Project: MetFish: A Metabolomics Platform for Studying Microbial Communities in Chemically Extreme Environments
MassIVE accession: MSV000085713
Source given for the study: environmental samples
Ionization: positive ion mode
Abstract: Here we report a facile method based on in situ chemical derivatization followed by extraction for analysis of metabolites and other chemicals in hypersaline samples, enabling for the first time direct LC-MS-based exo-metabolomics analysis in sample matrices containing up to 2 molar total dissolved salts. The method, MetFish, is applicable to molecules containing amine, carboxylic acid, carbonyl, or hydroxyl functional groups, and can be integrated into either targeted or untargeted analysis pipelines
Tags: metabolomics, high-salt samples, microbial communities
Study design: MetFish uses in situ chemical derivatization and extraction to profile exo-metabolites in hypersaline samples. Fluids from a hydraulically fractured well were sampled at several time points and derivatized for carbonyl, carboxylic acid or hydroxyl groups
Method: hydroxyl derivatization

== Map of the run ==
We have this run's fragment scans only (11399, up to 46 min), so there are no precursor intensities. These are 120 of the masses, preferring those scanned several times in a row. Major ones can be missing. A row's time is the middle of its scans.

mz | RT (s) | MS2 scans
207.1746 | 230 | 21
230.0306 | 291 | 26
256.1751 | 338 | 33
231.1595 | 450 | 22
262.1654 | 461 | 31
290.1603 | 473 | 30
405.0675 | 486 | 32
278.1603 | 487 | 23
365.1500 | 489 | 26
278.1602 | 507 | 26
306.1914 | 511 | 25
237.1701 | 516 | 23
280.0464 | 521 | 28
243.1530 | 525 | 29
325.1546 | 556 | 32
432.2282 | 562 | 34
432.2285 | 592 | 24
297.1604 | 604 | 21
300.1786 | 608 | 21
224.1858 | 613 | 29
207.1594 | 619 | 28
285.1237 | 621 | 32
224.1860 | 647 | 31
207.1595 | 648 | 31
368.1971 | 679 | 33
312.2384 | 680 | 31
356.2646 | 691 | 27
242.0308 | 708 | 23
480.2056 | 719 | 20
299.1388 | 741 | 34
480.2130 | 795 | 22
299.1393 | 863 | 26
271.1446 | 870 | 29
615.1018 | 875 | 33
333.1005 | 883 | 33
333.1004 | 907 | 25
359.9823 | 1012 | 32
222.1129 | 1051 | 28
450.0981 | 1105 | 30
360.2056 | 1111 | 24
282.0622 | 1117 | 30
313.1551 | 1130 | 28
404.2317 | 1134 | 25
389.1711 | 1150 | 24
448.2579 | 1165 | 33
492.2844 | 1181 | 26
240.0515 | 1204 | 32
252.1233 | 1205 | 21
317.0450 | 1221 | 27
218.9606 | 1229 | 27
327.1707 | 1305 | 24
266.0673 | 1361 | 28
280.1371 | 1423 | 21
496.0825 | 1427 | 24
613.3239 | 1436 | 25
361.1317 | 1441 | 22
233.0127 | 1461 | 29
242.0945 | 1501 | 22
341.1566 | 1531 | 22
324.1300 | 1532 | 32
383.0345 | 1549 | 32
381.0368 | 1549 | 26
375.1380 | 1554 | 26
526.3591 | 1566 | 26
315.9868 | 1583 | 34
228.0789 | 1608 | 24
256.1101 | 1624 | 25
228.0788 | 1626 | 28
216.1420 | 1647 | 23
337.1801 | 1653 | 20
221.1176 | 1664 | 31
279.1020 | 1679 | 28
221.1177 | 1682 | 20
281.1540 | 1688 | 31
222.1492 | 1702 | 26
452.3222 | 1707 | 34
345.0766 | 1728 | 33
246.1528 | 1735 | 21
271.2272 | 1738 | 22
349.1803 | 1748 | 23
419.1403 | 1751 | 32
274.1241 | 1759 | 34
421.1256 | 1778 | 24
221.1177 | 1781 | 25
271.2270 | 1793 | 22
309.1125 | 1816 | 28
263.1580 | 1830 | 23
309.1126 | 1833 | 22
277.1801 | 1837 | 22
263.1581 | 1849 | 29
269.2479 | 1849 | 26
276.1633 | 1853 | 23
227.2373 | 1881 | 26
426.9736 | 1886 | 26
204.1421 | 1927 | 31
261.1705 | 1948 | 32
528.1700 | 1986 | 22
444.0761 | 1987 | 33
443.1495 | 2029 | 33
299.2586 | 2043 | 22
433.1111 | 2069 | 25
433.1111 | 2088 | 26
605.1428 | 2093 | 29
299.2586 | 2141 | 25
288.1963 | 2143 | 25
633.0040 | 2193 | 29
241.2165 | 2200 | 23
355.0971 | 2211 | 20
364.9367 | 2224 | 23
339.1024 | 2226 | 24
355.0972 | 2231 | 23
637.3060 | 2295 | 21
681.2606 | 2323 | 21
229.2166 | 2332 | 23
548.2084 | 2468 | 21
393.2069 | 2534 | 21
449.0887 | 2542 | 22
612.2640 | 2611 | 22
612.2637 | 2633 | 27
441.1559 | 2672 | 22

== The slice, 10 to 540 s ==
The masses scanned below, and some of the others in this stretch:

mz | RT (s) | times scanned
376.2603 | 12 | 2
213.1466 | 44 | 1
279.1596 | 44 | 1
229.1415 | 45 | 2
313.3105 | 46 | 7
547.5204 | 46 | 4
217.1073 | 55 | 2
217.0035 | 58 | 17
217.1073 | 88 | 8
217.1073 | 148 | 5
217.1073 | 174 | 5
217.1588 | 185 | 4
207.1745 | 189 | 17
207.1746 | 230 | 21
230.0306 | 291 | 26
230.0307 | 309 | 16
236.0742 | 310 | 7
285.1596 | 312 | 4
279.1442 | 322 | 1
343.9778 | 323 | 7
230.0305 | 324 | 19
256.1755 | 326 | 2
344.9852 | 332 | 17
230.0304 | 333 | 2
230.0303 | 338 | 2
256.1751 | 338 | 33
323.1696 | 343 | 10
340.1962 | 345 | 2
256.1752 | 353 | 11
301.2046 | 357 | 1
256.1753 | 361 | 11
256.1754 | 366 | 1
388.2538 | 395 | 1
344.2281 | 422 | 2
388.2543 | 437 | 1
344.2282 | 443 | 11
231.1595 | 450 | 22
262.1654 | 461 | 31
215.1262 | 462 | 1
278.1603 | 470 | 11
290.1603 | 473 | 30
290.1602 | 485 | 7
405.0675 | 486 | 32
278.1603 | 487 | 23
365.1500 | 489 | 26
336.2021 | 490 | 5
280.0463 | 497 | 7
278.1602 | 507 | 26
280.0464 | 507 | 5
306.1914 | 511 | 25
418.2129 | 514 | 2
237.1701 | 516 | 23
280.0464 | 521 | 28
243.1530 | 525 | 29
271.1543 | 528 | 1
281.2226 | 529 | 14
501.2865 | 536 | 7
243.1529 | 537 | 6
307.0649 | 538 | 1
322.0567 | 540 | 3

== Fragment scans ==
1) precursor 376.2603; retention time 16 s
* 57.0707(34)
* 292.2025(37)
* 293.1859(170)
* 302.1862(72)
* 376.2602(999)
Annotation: Ion formula probably C21H34N3O3+.

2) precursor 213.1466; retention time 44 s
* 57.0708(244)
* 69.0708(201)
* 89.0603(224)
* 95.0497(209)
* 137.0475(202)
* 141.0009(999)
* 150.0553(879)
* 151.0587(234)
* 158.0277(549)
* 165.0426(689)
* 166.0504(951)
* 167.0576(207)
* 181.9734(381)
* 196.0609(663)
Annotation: Ion formula probably C10H22NaO3+. Another ion of the same compound would help confirm this. Much of the strong signal is not assigned to this ion.

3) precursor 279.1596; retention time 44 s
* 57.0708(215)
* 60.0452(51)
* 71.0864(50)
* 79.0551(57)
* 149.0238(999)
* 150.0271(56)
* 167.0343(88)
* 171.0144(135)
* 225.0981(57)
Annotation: [M+H]+ of C16H22O4; a weak lead is MEHP, CCCCC(CC)COC(=O)c1ccccc1C(=O)O or something close to it. Class: Benzene and substituted derivatives.
Candidates for C16H22O4 [M+H]+, with the chance of each: 0.32 MEHP, CCCCC(CC)COC(=O)c1ccccc1C(=O)O | 0.04 Octyl hydrogen phthalate, CCCCCCCCOC(=O)c1ccccc1C(=O)O | 0.64 none of these
Assigned peaks: 57.0708: C4H9+ | 71.0864: C5H11+ | 79.0551: C6H7+ | 149.0238: C8H5O3+ | 167.0343: C8H7O4+

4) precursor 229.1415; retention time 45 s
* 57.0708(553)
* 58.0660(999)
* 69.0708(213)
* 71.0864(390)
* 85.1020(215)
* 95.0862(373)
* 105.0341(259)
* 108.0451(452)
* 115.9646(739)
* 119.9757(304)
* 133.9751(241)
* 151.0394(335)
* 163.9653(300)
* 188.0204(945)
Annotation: Ion formula probably C10H22NaO4+. This scan alone may not settle the call. Much of the strong signal is not assigned to this ion.

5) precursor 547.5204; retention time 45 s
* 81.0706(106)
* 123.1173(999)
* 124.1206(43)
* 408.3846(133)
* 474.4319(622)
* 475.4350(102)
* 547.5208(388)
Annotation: Ion formula C35H67N2O2+; adduct and structure open.
Assigned peaks: 81.0706: C6H9+ | 123.1173: C9H15+ | 408.3846: C26H50NO2+ | 474.4319: C31H56NO2+ (C4H11N lost) | 547.5208: precursor

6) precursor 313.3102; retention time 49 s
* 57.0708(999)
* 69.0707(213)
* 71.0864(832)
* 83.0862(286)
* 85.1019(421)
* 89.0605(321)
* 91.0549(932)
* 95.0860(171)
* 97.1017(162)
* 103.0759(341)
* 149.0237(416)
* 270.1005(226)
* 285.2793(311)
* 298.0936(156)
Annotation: Ion formula probably C20H41O2+.
Assigned peaks: 57.0708: C4H9+ | 69.0707: C5H9+ | 71.0864: C5H11+ | 83.0862: C6H11+ | 85.1019: C6H13+ | 95.0860: C7H11+ | 97.1017: C7H13+ | 103.0759: C5H11O2+

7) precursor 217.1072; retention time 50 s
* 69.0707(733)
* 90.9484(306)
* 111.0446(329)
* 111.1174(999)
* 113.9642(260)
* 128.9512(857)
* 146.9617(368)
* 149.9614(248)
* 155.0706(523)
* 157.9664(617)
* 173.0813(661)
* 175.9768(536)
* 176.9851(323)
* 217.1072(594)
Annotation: [M+H]+ of C10H16O5; best candidate, uncertain: Lactone G (AA-DEG), O=C1CCCCC(=O)OCCOCCO1. Much of the strong signal is not assigned to this ion.

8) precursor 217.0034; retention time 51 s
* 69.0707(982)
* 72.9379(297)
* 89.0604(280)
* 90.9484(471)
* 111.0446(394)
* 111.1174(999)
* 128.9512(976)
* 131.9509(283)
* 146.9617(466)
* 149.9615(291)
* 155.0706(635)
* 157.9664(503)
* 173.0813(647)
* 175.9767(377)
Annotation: Reads as inorganic or metal-containing ion.

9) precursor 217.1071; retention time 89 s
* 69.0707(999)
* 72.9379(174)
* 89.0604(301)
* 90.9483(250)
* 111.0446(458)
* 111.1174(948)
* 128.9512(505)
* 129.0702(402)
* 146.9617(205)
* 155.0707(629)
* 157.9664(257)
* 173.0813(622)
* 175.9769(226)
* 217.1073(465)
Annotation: Likely formula C10H16O5 ([M+H]+, ion C10H17O5+).
Assigned peaks: 69.0707: C5H9+ | 89.0604: C4H9O2+ | 111.0446: C6H7O2+ | 111.1174: C8H15+ | 155.0707: C8H11O3+ (C2H6O2 lost) | 173.0813: C8H13O4+ (C2H4O lost) | 217.1073: precursor

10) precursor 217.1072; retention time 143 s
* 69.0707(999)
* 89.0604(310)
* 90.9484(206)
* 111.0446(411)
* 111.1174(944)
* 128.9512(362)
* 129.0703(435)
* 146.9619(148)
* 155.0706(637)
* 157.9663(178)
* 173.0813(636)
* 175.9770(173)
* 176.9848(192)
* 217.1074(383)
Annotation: Ion formula C10H17O5+; adduct and structure open.
Assigned peaks: 69.0707: C5H9+ | 89.0604: C4H9O2+ | 111.0446: C6H7O2+ | 111.1174: C8H15+ | 155.0706: C8H11O3+ (C2H6O2 lost) | 173.0813: C8H13O4+ (C2H4O lost) | 217.1074: precursor

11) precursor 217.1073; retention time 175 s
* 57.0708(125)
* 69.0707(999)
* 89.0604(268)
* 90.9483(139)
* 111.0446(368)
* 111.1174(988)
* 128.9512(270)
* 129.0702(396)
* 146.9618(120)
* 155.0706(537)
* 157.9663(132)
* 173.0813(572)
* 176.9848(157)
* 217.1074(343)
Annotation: Ion formula C10H17O5+; adduct and structure open.
Assigned peaks: 57.0708: C4H9+ | 69.0707: C5H9+ | 89.0604: C4H9O2+ | 111.0446: C6H7O2+ | 111.1174: C8H15+ | 155.0706: C8H11O3+ (C2H6O2 lost) | 173.0813: C8H13O4+ (C2H4O lost) | 217.1074: precursor

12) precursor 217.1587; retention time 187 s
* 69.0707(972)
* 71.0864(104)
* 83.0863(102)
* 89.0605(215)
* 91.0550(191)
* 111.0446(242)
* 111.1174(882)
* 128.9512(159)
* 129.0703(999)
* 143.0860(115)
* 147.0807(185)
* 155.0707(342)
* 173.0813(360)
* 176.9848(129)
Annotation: Ion formula probably C15H21O+.
Assigned peaks: 69.0707: C5H9+ | 71.0864: C5H11+ | 83.0863: C6H11+ | 91.0550: C7H7+ | 111.1174: C8H15+ | 129.0703: C10H9+ (C5H12O lost) | 143.0860: C11H11+ (C4H10O lost) | 147.0807: C10H11O+ (C5H10 lost)

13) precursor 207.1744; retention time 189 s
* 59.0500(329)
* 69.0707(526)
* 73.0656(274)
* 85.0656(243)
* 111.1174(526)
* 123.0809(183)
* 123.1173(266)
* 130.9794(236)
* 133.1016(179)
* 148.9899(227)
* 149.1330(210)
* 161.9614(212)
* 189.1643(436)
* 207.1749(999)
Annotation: Likely formula C14H22O ([M+H]+, ion C14H23O+).
Candidates for C14H22O [M+H]+, with the chance of each: 0.14 CC(=O)C(C)=CC1C(C)=CCCC1(C)C | 0.14 1-(2,6,6-Trimethyl-1-cyclohexen-1-yl)-1-penten-3-one, CCC(=O)C=CC1=C(C)CCCC1(C)C | 0.03 C=C1C=C(C)OC2(C)CCCC(C)(C)C12 | 0.69 none of these
Assigned peaks: 59.0500: C3H7O+ | 69.0707: C5H9+ | 73.0656: C4H9O+ | 85.0656: C5H9O+ | 111.1174: C8H15+ (C6H8O lost) | 123.0809: C8H11O+ (C6H12 lost) | 123.1173: C9H15+ (C5H8O lost) | 133.1016: C10H13+ (C4H10O lost) | 149.1330: C11H17+ (C3H6O lost) | 189.1643: C14H21+ (H2O lost) | 207.1749: precursor

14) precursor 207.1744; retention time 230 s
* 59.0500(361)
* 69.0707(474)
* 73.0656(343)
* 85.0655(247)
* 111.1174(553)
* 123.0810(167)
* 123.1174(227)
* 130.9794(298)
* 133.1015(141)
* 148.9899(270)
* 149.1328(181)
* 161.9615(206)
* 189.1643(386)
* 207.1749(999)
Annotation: Likely formula C14H22O ([M+H]+, ion C14H23O+).
Candidates for C14H22O [M+H]+, with the chance of each: 0.16 CC(=O)C(C)=CC1C(C)=CCCC1(C)C | 0.16 1-(2,6,6-Trimethyl-1-cyclohexen-1-yl)-1-penten-3-one, CCC(=O)C=CC1=C(C)CCCC1(C)C | 0.03 C=C1C=C(C)OC2(C)CCCC(C)(C)C12 | 0.65 none of these
Assigned peaks: 59.0500: C3H7O+ | 69.0707: C5H9+ | 73.0656: C4H9O+ | 85.0655: C5H9O+ | 111.1174: C8H15+ (C6H8O lost) | 123.0810: C8H11O+ (C6H12 lost) | 123.1174: C9H15+ (C5H8O lost) | 133.1015: C10H13+ (C4H10O lost) | 149.1328: C11H17+ (C3H6O lost) | 189.1643: C14H21+ (H2O lost) | 207.1749: precursor

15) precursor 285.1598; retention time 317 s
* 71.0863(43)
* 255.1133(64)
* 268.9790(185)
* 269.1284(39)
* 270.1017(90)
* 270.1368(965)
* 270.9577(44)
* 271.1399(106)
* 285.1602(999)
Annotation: Ion formula probably C17H21N2O2+.
Assigned peaks: 71.0863: C5H11+ | 255.1133: C15H15N2O2+ (C2H6 lost) | 270.1368: C16H18N2O2+• | 285.1602: precursor

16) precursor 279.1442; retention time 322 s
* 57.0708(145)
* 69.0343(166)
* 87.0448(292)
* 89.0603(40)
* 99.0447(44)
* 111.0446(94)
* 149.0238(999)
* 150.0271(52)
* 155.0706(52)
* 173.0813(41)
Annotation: Likely formula C12H22O7 ([M+H]+, ion C12H23O7+).
Candidates for C12H22O7 [M+H]+, with the chance of each: 0.18 OCCOCCOC=COC=COCCOCCO | 0.05 OCCOCCOC1COC2C(OCCO)COC12 (in silico) | 0.77 none of these
Assigned peaks: 57.0708: C4H9+ | 69.0343: C4H5O+ | 87.0448: C4H7O2+ | 89.0603: C4H9O2+ | 99.0447: C5H7O2+ | 111.0446: C6H7O2+ | 149.0238: C8H5O3+ | 173.0813: C8H13O4+

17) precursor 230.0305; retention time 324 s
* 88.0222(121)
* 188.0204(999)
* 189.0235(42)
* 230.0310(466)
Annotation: Ion formula probably C9H12NO2S2+.
Candidates for C9H11NO2S2 [M+H]+, with the chance of each: 0.13 CC(=O)C(C(C)=O)=C1SCC(=S)N1C (in silico) | 0.87 none of these
Assigned peaks: 88.0222: C3H6NS+ | 188.0204: C7H10NOS2+ (C2H2O lost) | 230.0310: precursor

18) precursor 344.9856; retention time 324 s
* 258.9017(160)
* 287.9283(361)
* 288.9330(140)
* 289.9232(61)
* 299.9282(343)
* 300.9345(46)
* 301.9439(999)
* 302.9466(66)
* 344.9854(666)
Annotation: Reads as inorganic or metal-containing ion.

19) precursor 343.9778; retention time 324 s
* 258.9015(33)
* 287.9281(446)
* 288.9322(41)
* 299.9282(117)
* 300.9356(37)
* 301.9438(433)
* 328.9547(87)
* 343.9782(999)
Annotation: Reads as inorganic or metal-containing ion.

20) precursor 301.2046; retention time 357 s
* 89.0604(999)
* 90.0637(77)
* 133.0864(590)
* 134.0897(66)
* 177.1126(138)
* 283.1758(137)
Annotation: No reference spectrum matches. No confident formula. Low-mass fragments fit 89.0604 C4H9O2+. Commonly read as 89.0604 (polyethylene glycol unit), though other structures fit.

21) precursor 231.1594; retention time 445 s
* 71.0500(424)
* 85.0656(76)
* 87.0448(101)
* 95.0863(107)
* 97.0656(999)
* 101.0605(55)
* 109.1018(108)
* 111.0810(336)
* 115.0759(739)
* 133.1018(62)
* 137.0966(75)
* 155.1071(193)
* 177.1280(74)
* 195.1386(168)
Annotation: Likely formula C12H22O4 ([M+H]+, ion C12H23O4+).
Assigned peaks: 71.0500: C4H7O+ | 85.0656: C5H9O+ | 87.0448: C4H7O2+ | 95.0863: C7H11+ | 97.0656: C6H9O+ | 101.0605: C5H9O2+ | 109.1018: C8H13+ | 111.0810: C7H11O+ | 115.0759: C6H11O2+ | 133.1018: C10H13+ | 137.0966: C9H13O+ | 155.1071: C9H15O2+ (C3H8O2 lost) | 177.1280: C12H17O+ (3 H2O lost) | 195.1386: C12H19O2+ (2 H2O lost)

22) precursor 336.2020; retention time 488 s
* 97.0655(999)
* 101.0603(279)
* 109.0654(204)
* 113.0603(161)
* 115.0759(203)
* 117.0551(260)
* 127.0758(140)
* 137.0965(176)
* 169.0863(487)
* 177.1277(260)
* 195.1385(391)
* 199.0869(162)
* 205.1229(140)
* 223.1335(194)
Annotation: Likely formula C15H26O7 ([M+NH4]+, ion C15H30NO7+).
Assigned peaks: 97.0655: C6H9O+ | 101.0603: C5H9O2+ | 109.0654: C7H9O+ | 113.0603: C6H9O2+ | 115.0759: C6H11O2+ | 117.0551: C5H9O3+ | 127.0758: C7H11O2+ | 137.0965: C9H13O+ | 169.0863: C9H13O3+ | 177.1277: C12H17O+ | 195.1385: C12H19O2+ | 205.1229: C13H17O2+ | 223.1335: C13H19O3+

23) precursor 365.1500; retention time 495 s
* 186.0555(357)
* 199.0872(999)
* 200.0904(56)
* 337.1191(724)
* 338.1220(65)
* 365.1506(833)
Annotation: Likely formula C21H20N2O4 ([M+H]+, ion C21H21N2O4+). Class: Benzene and substituted derivatives.
Assigned peaks: 186.0555: C11H8NO2+ | 199.0872: C12H11N2O+ | 337.1191: C19H17N2O4+ (C2H4 lost) | 365.1506: precursor

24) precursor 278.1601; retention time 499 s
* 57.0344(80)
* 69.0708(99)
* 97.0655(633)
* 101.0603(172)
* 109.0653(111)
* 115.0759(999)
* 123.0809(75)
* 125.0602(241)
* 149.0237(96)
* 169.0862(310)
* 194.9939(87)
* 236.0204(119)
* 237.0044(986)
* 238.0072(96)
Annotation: Likely formula C12H20O6 ([M+NH4]+, ion C12H24NO6+).
Assigned peaks: 57.0344: C3H5O+ | 69.0708: C5H9+ | 97.0655: C6H9O+ | 101.0603: C5H9O2+ | 109.0653: C7H9O+ | 115.0759: C6H11O2+ | 123.0809: C8H11O+ | 125.0602: C7H9O2+ | 149.0237: C8H5O3+ | 169.0862: C9H13O3+

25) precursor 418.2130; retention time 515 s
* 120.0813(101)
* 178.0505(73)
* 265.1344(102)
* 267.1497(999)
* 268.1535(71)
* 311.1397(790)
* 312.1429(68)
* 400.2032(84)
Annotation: Likely formula C25H27N3O3 ([M+H]+, ion C25H28N3O3+).
Assigned peaks: 120.0813: C8H10N+ | 178.0505: C9H8NO3+ | 265.1344: C17H17N2O+ | 267.1497: C17H19N2O+ | 311.1397: C18H19N2O3+ | 400.2032: C25H26N3O2+ (H2O lost)

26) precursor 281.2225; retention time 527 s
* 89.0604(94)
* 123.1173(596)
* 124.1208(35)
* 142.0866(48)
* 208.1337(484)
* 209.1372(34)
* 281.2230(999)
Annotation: Ion formula C16H29N2O2+; adduct and structure open.
Candidates for C16H28N2O2 [M+H]+, with the chance of each: 0.14 CC(C)C1CC(=O)N(C2CC(C)(C)NC(C)(C)C2)C1=O | 0.08 CCCC1CC(=O)N(C2CC(C)(C)NC(C)(C)C2)C1=O | 0.78 none of these
Assigned peaks: 123.1173: C9H15+ | 142.0866: C7H12NO2+ | 208.1337: C12H18NO2+ (C4H11N lost) | 281.2230: precursor

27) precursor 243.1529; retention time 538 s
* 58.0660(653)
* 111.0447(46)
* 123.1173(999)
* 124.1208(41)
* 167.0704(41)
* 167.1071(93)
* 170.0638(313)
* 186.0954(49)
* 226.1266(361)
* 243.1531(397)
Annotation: Likely formula C12H22N2OS ([M+H]+, ion C12H23N2OS+).
Assigned peaks: 58.0660: C3H8N+ | 123.1173: C9H15+ | 170.0638: C8H12NOS+ (C4H11N lost) | 186.0954: C9H16NOS+ (C3H7N lost) | 226.1266: C12H20NOS+ (NH3 lost) | 243.1531: precursor

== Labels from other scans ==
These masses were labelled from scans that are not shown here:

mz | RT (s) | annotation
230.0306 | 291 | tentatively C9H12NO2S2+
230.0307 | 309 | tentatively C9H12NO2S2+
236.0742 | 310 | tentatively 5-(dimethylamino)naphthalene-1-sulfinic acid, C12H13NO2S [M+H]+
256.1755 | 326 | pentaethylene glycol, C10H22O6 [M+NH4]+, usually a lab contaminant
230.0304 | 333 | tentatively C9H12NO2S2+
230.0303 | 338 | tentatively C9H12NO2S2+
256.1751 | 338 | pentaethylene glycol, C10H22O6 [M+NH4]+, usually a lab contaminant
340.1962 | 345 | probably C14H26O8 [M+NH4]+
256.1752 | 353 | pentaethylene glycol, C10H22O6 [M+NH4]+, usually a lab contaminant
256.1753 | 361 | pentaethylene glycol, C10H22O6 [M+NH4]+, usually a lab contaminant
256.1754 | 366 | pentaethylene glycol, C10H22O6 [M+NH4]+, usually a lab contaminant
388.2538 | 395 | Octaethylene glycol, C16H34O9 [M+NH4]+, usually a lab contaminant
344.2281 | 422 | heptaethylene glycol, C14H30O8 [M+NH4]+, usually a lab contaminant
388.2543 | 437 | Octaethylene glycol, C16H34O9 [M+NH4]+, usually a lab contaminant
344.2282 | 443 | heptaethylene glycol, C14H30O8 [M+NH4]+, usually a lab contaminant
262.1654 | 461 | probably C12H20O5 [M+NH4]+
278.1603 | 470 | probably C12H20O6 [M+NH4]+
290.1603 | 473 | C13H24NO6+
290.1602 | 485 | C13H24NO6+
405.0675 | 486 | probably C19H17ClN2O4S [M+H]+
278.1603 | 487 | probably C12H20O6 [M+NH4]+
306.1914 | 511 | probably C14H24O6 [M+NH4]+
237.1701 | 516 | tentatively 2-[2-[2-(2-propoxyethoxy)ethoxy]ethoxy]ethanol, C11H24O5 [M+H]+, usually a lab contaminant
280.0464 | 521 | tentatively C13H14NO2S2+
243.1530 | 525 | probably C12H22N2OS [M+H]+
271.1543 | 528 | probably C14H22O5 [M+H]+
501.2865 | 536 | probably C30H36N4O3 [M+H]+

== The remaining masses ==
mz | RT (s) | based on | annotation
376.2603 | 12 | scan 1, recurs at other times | tentatively C21H34N3O3+ (perhaps background, or a peak's tail)
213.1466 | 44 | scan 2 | tentatively C10H22NaO3+ (the spectrum may be mixed)
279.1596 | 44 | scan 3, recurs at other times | tentatively MEHP or an isomer, C16H22O4 [M+H]+, usually a lab contaminant (perhaps background, or a peak's tail)
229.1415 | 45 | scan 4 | tentatively C10H22NaO4+ (the spectrum may be mixed)
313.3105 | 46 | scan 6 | tentatively C20H41O2+
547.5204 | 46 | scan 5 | C35H67N2O2+
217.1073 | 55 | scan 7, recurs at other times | tentatively Lactone G (AA-DEG), C10H16O5 [M+H]+ (the spectrum may be mixed), usually a lab contaminant (perhaps background, or a peak's tail)
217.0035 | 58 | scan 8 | probably an inorganic or metal-containing ion
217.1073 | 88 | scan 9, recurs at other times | probably C10H16O5 [M+H]+ (perhaps background, or a peak's tail)
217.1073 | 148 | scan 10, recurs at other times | C10H17O5+ (perhaps background, or a peak's tail)
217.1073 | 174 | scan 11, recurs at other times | C10H17O5+ (perhaps background, or a peak's tail)
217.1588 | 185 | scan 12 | tentatively C15H21O+
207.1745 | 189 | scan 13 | probably C14H22O [M+H]+
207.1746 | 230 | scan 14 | probably C14H22O [M+H]+
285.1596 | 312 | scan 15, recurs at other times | tentatively C17H21N2O2+ (perhaps background, or a peak's tail)
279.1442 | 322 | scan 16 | probably C12H22O7 [M+H]+
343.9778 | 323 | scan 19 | probably an inorganic or metal-containing ion
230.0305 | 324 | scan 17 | tentatively C9H12NO2S2+
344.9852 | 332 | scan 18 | probably an inorganic or metal-containing ion
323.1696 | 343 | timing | probably [M+H]+ of the molecule that gives 340.1962 (C14H26O8)
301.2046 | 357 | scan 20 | unknown
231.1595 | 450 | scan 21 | probably C12H22O4 [M+H]+
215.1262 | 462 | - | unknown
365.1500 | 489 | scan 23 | probably C21H20N2O4 [M+H]+
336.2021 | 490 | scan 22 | probably C15H26O7 [M+NH4]+
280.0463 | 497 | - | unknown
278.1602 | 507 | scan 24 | probably C12H20O6 [M+NH4]+
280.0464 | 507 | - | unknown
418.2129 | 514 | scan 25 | probably C25H27N3O3 [M+H]+
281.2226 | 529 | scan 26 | C16H29N2O2+
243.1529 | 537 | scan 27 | probably C12H22N2OS [M+H]+
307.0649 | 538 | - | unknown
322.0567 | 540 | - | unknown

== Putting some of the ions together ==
- At 345 s, 2 masses probably come from one molecule, C14H26O8: 340.1962 [M+NH4]+ and 323.1696 [M+H]+.